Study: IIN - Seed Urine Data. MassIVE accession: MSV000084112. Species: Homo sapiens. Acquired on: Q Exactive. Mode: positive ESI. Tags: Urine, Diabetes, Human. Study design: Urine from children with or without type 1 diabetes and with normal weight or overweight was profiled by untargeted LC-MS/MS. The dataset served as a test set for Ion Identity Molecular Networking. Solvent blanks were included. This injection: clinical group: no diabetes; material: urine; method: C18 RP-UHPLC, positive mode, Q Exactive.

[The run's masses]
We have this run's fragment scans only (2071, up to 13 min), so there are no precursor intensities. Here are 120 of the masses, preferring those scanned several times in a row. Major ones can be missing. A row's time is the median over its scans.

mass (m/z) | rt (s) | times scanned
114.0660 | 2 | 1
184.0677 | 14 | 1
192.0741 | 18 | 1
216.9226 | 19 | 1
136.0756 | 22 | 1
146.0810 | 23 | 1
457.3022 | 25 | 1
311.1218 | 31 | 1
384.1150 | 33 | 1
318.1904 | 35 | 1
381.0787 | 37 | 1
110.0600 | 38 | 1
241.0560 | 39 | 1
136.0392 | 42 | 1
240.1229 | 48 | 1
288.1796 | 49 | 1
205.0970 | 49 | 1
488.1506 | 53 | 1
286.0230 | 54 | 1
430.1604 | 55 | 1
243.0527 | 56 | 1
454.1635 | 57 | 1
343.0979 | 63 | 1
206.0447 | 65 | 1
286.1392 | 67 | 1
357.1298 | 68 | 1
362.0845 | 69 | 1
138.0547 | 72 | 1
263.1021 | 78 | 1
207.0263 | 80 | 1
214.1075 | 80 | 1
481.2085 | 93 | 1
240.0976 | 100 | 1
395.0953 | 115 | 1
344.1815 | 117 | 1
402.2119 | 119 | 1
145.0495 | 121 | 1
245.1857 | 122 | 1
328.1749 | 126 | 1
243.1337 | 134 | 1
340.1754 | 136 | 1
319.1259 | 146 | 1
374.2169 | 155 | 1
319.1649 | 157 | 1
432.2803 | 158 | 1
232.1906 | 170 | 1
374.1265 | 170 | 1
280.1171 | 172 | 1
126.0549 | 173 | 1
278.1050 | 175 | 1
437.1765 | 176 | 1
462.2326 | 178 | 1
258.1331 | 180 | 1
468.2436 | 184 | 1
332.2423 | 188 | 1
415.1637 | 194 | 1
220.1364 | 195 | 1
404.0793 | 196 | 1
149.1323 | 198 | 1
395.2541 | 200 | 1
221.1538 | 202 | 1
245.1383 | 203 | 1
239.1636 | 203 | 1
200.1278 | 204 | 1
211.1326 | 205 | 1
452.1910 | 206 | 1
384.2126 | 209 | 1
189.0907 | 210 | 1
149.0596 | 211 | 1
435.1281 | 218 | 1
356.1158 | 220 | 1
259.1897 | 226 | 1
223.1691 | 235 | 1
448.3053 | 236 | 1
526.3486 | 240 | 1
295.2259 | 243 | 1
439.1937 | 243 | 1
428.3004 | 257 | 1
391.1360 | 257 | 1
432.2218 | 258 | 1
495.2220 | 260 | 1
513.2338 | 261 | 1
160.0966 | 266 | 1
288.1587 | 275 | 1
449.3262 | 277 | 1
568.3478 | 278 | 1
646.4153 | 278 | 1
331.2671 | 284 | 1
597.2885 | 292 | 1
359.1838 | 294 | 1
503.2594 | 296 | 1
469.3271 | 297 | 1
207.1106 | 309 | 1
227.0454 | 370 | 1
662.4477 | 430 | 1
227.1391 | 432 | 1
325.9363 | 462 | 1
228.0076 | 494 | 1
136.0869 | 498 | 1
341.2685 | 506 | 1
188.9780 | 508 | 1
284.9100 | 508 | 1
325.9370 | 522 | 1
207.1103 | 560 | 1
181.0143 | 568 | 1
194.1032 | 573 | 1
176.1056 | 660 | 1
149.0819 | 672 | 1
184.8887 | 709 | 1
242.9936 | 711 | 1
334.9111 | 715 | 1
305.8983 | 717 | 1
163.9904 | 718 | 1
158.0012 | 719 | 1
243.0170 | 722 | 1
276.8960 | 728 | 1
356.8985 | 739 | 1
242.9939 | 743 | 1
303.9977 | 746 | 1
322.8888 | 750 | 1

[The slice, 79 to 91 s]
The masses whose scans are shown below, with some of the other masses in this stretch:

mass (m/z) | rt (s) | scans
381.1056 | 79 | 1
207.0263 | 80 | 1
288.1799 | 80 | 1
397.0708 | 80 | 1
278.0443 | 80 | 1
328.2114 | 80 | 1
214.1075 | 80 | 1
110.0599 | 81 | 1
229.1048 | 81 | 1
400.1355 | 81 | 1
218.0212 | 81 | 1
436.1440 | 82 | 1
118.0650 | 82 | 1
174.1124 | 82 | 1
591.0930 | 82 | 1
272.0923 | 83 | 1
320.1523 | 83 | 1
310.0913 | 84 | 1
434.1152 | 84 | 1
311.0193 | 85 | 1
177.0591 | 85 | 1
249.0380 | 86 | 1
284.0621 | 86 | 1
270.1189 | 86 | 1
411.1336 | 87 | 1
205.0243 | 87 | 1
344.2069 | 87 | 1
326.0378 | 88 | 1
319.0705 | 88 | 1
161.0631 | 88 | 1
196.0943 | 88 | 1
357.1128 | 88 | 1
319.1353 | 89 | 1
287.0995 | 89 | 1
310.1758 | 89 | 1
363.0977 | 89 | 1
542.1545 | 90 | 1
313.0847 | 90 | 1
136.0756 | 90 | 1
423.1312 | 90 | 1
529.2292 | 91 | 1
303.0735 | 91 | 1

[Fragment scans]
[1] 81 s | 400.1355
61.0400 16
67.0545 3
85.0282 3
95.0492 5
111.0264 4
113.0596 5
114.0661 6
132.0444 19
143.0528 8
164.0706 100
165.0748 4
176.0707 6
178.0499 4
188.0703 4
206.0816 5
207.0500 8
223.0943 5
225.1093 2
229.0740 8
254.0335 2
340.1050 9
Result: Small ions: 114.0661 C4H8N3O+. Ranked ion formulas (unconfirmed): C17H26N3O4S2+ 0.21.

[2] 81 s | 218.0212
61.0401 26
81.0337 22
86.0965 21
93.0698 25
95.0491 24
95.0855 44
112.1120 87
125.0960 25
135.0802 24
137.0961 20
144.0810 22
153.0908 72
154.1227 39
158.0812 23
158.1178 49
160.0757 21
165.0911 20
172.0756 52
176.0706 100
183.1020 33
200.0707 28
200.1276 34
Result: Small ions: 95.0491 C6H7O+, 81.0337 C5H5O+.

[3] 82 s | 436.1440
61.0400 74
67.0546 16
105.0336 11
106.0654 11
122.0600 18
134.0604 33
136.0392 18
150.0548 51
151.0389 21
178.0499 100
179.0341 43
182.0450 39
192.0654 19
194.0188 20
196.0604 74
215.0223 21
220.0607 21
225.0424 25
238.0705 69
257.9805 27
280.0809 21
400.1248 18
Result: Likely formula C17H25NO12 ([M+H]+, ion C17H26NO12+).
Peak assignments: m/z 400.1248 C17H22NO10+; m/z 238.0705 C11H12NO5+; m/z 225.0424 C13H7NO3+•; m/z 220.0607 C11H10NO4+; m/z 196.0604 C9H10NO4+; m/z 192.0654 C10H10NO3+; m/z 182.0450 C8H8NO4+; m/z 179.0341 C9H7O4+; m/z 178.0499 C9H8NO3+; m/z 151.0389 C8H7O3+; m/z 150.0548 C8H8NO2+; m/z 136.0392 C7H6NO2+; m/z 134.0604 C8H8NO+; m/z 122.0600 C7H8NO+; m/z 106.0654 C7H8N+; m/z 105.0336 C7H5O+; m/z 67.0546 C5H7+
Chance of each structure for C17H25NO12 [M+H]+: 0.27 CC(=O)NC1C(O)CC(O)(C(=O)O)OC1C(OC(C)=O)C(COC(C)=O)OC(C)=O; 0.16 CC(=O)NC1C(OC(C)=O)CC(O)(C(=O)O)OC1C(OC(C)=O)C(O)COC(C)=O; 0.03 CC(=O)NC1C(OC(C)=O)CC(O)(C(=O)O)OC1C(O)C(COC(C)=O)OC(C)=O; 0.54 none of these

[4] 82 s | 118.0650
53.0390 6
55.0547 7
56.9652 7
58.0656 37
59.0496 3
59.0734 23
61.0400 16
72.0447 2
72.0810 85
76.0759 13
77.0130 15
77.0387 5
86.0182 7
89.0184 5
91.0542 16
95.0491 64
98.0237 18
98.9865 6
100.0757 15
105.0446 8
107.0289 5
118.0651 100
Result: Ion formula probably C8H8N+.

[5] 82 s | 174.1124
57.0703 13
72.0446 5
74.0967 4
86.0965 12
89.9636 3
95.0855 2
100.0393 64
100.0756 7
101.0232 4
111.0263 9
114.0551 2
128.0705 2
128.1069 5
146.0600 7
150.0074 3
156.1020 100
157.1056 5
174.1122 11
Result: Likely formula C8H15NO3 ([M+H]+, ion C8H16NO3+).
Peak assignments: m/z 174.1122 C8H16NO3+ precursor; m/z 156.1020 C8H14NO2+; m/z 128.1069 C7H14NO+; m/z 100.0756 C5H10NO+; m/z 100.0393 C4H6NO2+; m/z 86.0965 C5H12N+; m/z 72.0446 C3H6NO+; m/z 57.0703 C4H9+
Chance of each structure for C8H15NO3 [M+H]+: 0.10 4-(butylamino)-4-oxobutanoic acid, CCCCNC(=O)CCC(=O)O; 0.90 none of these

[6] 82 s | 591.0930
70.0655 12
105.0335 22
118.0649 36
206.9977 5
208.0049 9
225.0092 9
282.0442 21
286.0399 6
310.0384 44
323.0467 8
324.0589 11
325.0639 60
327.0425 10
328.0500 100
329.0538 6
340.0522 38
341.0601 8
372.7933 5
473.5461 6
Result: Small ions: 118.0649 C8H8N+, 70.0655 C4H8N+.

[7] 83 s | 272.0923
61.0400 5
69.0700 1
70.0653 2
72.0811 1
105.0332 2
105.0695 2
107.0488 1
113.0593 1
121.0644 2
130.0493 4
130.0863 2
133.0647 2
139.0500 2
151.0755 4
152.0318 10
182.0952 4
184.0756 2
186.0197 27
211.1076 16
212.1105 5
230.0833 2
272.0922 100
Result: Likely formula C10H19NO4S ([M+Na]+, ion C10H19NNaO4S+). Likely class: Carboxylic acids and derivatives.
Peak assignments: m/z 272.0922 C10H19NNaO4S+ precursor; m/z 186.0197 C5H9NNaO3S+; m/z 184.0756 C7H15NNaOS+; m/z 152.0318 C5H7NNaO3+; m/z 151.0755 C9H11O2+; m/z 133.0647 C9H9O+; m/z 130.0863 C6H12NO2+; m/z 130.0493 C5H8NO3+; m/z 121.0644 C8H9O+; m/z 113.0593 C6H9O2+; m/z 107.0488 C7H7O+; m/z 105.0695 C8H9+; m/z 105.0332 C7H5O+; m/z 72.0811 C4H10N+; m/z 70.0653 C4H8N+; m/z 69.0700 C5H9+
Chance of each structure for C10H19NO4S [M+Na]+: 0.38 N-acetylfelinine*, CC(=O)NC(CSC(C)(C)CCO)C(=O)O; 0.62 none of these

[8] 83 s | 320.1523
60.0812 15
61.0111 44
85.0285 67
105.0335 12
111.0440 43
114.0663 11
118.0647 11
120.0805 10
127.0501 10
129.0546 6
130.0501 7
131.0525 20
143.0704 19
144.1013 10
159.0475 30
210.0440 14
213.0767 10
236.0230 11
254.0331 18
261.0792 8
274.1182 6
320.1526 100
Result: Likely formula C14H25NO5S ([M+H]+, ion C14H26NO5S+).
Peak assignments: m/z 320.1526 C14H26NO5S+ precursor; m/z 261.0792 C11H17O5S+; m/z 159.0475 C7H11O2S+; m/z 144.1013 C7H14NO2+; m/z 143.0704 C7H11O3+; m/z 131.0525 C6H11OS+; m/z 130.0501 C5H8NO3+; m/z 129.0546 C6H9O3+; m/z 120.0805 C8H10N+; m/z 118.0647 C8H8N+; m/z 111.0440 C6H7O2+; m/z 105.0335 C7H5O+; m/z 85.0285 C4H5O2+; m/z 61.0111 C2H5S+; m/z 60.0812 C3H10N+
Chance of each structure for C14H25NO5S [M+H]+: 0.11 C[N+](C)(C)CC(CC(=O)[O-])OC(=O)CCCSCCC=O (in silico); 0.89 none of these

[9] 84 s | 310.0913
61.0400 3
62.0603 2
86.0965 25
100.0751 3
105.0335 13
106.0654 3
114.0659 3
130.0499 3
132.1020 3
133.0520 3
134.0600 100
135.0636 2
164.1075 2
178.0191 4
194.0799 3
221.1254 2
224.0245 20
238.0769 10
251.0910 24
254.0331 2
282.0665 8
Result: Likely formula C14H15NO7 ([M+H]+, ion C14H16NO7+).
Peak assignments: m/z 251.0910 C13H15O5+; m/z 134.0600 C8H8NO+; m/z 105.0335 C7H5O+

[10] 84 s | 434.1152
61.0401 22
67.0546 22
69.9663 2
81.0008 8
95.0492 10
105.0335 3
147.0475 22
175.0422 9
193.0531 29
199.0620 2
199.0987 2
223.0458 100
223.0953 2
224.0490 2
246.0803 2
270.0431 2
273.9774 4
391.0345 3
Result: Small ions: 95.0492 C6H7O+, 67.0546 C5H7+.

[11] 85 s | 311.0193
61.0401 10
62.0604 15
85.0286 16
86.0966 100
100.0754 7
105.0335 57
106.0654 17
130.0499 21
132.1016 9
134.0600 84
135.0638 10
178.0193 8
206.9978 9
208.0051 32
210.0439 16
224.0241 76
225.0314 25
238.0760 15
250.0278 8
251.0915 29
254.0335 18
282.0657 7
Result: Small ions: 130.0499 C5H8NO3+, 106.0654 C7H8N+, 86.0966 C5H12N+, 85.0286 C4H5O2+, 62.0604 C2H8NO+. Often a marker: 86.0966 (leucine or isoleucine immonium); isomers are possible.

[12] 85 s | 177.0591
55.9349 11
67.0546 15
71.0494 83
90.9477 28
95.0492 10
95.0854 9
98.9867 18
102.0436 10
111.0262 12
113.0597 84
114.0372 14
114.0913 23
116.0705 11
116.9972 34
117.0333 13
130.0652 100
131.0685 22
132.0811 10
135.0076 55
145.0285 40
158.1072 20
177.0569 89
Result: Small ions: 132.0811 C9H10N+, 130.0652 C9H8N+, 113.0597 C6H9O2+, 95.0854 C7H11+, 71.0494 C4H7O+, 67.0546 C5H7+. Often a marker: 130.0652 (indole methylene); isomers are possible.

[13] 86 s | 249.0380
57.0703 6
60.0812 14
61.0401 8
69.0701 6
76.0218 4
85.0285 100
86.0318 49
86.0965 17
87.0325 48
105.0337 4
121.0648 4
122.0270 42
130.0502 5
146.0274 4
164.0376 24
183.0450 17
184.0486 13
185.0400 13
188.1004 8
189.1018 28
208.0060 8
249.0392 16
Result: Small ions: 130.0502 C5H8NO3+, 85.0285 C4H5O2+. Often a marker: 85.0285 (the acylcarnitine marker); isomers are possible.

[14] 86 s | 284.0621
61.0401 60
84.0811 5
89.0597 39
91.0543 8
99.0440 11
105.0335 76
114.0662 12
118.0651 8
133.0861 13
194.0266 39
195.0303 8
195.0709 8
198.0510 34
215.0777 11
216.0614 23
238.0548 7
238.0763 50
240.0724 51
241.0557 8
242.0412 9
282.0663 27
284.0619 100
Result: Losses from the precursor: HNCO to 241.0557, CO2 to 240.0724. Ranked ion formulas (unconfirmed): C9H10N5O6+ 0.55. Top candidate: [M+H]+ of C9H9N5O6. Under C9H10N5O6+: peaks explained: 242.0412 C8H8N3O6+, 241.0557 C8H9N4O5+, 240.0724 C8H10N5O4+, 216.0614 C7H10N3O5+, 198.0510 C7H8N3O4+, 99.0440 C5H7O2+.

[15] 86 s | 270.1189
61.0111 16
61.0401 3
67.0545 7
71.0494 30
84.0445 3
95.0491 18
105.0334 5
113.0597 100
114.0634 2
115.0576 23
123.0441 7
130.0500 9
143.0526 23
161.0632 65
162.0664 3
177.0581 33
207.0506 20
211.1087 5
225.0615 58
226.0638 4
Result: Losses from the precursor: C2H7N to 225.0615. Small ions: 71.0494 C4H7O+, 67.0545 C5H7+.

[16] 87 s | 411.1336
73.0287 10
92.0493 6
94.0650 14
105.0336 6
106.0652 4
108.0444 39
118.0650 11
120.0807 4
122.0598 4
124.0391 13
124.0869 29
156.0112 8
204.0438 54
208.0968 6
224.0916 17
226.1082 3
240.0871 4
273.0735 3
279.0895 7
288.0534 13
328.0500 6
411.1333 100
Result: Likely formula C17H22N4O6S ([M+H]+, ion C17H23N4O6S+). Likely class: Benzene and substituted derivatives.
Peak assignments: m/z 411.1333 C17H23N4O6S+ precursor; m/z 328.0500 C16H12N2O4S+•; m/z 288.0534 C11H14NO6S+; m/z 279.0895 C11H19O6S+; m/z 240.0871 C11H14NO5+; m/z 226.1082 C11H16NO4+; m/z 224.0916 C11H14NO4+; m/z 208.0968 C11H14NO3+; m/z 156.0112 C6H6NO2S+; m/z 124.0869 C6H10N3+; m/z 124.0391 C6H6NO2+; m/z 122.0598 C7H8NO+; m/z 120.0807 C8H10N+; m/z 118.0650 C8H8N+; m/z 108.0444 C6H6NO+; m/z 106.0652 C7H8N+; m/z 105.0336 C7H5O+; m/z 94.0650 C6H8N+; m/z 92.0493 C6H6N+; m/z 73.0287 C3H5O2+
Chance of each structure for C17H22N4O6S [M+H]+: 0.22 Cc1cc(C)nc(NS(=O)(=O)c2ccc(NC3OCC(O)C(O)C3O)cc2)n1 (in silico); 0.78 none of these

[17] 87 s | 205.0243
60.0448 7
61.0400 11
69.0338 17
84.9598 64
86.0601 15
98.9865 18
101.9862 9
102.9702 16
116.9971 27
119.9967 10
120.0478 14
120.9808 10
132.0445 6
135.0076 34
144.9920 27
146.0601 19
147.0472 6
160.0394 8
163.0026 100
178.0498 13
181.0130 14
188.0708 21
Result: Probably not a sample metabolite as such: calcium adduct ion, CaC3H9N4O4+.

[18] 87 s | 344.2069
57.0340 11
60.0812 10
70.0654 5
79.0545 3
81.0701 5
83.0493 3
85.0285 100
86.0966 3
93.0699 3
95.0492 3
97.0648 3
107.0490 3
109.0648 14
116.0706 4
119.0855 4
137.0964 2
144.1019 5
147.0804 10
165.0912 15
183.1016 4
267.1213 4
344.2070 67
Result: acylcarnitine; CAR 10:2;O2; C17H29NO6; [M+H]+. Only the carbons, unsaturation and extra oxygens of the chain are known.
Peak assignments: m/z 344.2070 C17H30NO6+ precursor; m/z 165.0912 C10H13O2+; m/z 147.0804 C10H11O+; m/z 144.1019 C7H14NO2+; m/z 119.0855 C9H11+; m/z 109.0648 C7H9O+; m/z 85.0285 C4H5O2+; m/z 81.0701 C6H9+; m/z 70.0654 C4H8N+; m/z 60.0812 C3H10N+; m/z 57.0340 C3H5O+

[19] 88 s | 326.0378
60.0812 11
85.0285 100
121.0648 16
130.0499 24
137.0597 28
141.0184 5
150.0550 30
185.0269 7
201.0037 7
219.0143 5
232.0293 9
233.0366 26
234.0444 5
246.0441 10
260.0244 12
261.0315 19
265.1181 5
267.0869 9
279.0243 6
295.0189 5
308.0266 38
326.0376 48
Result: Likely Urothion, CSc1c(C(O)CO)sc2nc3nc(N)[nH]c(=O)c3nc12 (C11H11N5O3S2, [M+H]+).
Peak assignments: m/z 326.0376 C11H12N5O3S2+ precursor; m/z 308.0266 C11H10N5O2S2+; m/z 261.0315 C10H7N5O2S+•; m/z 260.0244 C10H6N5O2S+; m/z 246.0441 C10H8N5OS+; m/z 234.0444 C9H8N5OS+; m/z 233.0366 C9H7N5OS+•; m/z 232.0293 C9H6N5OS+; m/z 201.0037 C8H9O2S2+; m/z 185.0269 C8H9O3S+; m/z 150.0550 C8H8NO2+; m/z 137.0597 C8H9O2+; m/z 130.0499 C5H8NO3+; m/z 121.0648 C8H9O+; m/z 85.0285 C4H5O2+
Chance of each structure for C11H11N5O3S2 [M+H]+: 0.74 Urothion, CSc1c(C(O)CO)sc2nc3nc(N)[nH]c(=O)c3nc12; 0.26 none of these

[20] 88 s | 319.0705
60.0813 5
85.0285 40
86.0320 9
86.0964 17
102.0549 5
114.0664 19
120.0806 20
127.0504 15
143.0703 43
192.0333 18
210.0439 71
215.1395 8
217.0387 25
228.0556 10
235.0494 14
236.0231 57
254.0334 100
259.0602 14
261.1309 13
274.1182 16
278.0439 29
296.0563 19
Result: Small ions: 143.0703 C7H11O3+, 127.0504 C5H7N2O2+, 120.0806 C8H10N+, 102.0549 C4H8NO2+, 86.0964 C5H12N+, 85.0285 C4H5O2+, 60.0813 C3H10N+. Often a marker: 120.0806 (phenylalanine immonium), 86.0964 (leucine or isoleucine immonium), 85.0285 (the acylcarnitine marker); isomers are possible.

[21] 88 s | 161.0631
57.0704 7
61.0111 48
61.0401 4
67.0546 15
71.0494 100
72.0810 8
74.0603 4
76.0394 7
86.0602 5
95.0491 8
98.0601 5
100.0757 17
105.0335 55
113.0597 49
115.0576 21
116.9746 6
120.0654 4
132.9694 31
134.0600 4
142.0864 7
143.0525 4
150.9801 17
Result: Likely formula C7H12O2S ([M+H]+, ion C7H13O2S+).
Peak assignments: m/z 143.0525 C7H11OS+; m/z 115.0576 C6H11S+; m/z 113.0597 C6H9O2+; m/z 95.0491 C6H7O+; m/z 71.0494 C4H7O+; m/z 67.0546 C5H7+; m/z 61.0111 C2H5S+; m/z 57.0704 C4H9+

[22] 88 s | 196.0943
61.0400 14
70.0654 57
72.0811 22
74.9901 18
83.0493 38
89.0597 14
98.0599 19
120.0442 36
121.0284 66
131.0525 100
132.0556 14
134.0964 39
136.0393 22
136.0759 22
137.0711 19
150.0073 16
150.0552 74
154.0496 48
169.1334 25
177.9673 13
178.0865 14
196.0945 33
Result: The ion is C8H15NNaO3+. This ion alone may not settle the call.

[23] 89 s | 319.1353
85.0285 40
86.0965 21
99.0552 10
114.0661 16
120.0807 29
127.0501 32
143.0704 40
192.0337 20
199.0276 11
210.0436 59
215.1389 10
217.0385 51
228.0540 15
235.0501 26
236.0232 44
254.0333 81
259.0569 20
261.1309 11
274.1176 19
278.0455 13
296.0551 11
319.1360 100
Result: Probably not a sample metabolite as such: calcium adduct ion, CaC12H27N2O3S+.

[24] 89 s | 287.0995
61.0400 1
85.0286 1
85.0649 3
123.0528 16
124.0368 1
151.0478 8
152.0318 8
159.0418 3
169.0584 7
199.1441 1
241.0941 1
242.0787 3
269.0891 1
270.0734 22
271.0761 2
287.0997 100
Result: [M+Na]+ of Phenylacetylglutamine (C13H16N2O4); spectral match. NC(=O)CCC(NC(=O)Cc1ccccc1)C(=O)O A positional isomer or stereoisomer could give the same spectrum. Class: Organic acids and derivatives / Carboxylic acids and derivatives.
Peak assignments: m/z 287.0997 C13H16N2NaO4+ precursor; m/z 270.0734 C13H13NNaO4+; m/z 169.0584 C5H10N2NaO3+; m/z 152.0318 C5H7NNaO3+; m/z 151.0478 C5H8N2NaO2+; m/z 123.0528 C4H8N2NaO+

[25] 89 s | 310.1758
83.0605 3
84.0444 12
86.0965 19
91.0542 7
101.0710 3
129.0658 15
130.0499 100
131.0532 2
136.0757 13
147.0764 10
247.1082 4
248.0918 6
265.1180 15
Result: Ion formula probably C15H24N3O4+. Likely class: Carboxylic acids and derivatives.
Peak assignments: m/z 265.1180 C13H17N2O4+; m/z 147.0764 C5H11N2O3+; m/z 136.0757 C8H10NO+; m/z 130.0499 C5H8NO3+; m/z 129.0658 C5H9N2O2+; m/z 91.0542 C7H7+; m/z 86.0965 C5H12N+; m/z 84.0444 C4H6NO+

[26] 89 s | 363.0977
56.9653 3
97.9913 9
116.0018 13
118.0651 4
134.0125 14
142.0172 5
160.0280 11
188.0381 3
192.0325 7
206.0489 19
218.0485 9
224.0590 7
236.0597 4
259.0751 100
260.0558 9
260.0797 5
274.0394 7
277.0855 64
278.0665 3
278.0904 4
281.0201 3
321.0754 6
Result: Probably not a sample metabolite as such: calcium adduct ion, CaC14H19N4O5+.

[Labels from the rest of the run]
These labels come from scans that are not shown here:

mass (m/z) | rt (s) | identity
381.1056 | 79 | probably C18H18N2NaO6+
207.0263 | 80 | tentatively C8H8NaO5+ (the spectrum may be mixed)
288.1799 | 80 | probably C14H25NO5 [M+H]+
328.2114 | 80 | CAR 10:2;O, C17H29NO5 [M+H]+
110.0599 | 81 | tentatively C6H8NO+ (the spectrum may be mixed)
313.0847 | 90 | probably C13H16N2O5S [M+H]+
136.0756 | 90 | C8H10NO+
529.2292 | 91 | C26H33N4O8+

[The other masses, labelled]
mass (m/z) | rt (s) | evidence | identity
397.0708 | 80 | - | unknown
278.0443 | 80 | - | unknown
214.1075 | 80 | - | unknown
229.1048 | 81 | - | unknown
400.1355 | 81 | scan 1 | unknown
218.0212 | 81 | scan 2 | unknown
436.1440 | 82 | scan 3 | probably C17H25NO12 [M+H]+
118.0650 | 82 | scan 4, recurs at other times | tentatively C8H8N+ (perhaps background, or a peak's tail)
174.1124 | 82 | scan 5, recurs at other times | probably C8H15NO3 [M+H]+ (perhaps background, or a peak's tail)
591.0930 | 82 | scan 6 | unknown
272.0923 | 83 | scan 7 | probably C10H19NO4S [M+Na]+
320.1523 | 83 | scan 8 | probably C14H25NO5S [M+H]+
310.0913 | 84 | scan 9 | probably C14H15NO7 [M+H]+
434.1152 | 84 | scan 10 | unknown
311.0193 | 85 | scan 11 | unknown
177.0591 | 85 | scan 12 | unknown
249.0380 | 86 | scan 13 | unknown
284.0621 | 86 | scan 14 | unknown
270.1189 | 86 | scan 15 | unknown
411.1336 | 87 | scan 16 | probably C17H22N4O6S [M+H]+
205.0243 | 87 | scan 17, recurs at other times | probably a calcium adduct ion (perhaps background, or a peak's tail)
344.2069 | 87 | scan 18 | CAR 10:2;O2, C17H29NO6 [M+H]+
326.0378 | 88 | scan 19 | likely Urothion, C11H11N5O3S2 [M+H]+
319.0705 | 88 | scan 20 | unknown
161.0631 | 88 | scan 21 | probably C7H12O2S [M+H]+
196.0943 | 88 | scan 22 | probably C8H15NNaO3+
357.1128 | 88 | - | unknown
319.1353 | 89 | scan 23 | probably a calcium adduct ion
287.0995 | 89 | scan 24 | putatively Phenylacetylglutamine, C13H16N2O4 [M+Na]+
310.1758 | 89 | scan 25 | tentatively C15H24N3O4+
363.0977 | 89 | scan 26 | probably a calcium adduct ion
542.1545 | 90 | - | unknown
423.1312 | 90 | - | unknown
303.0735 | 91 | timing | probably [M+K]+ of the molecule that gives 287.0995 (putatively Phenylacetylglutamine)

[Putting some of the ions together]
- At 89 s, 2 masses probably come from one molecule, putatively Phenylacetylglutamine (C13H16N2O4): 287.0995 [M+Na]+ and 303.0735 [M+K]+.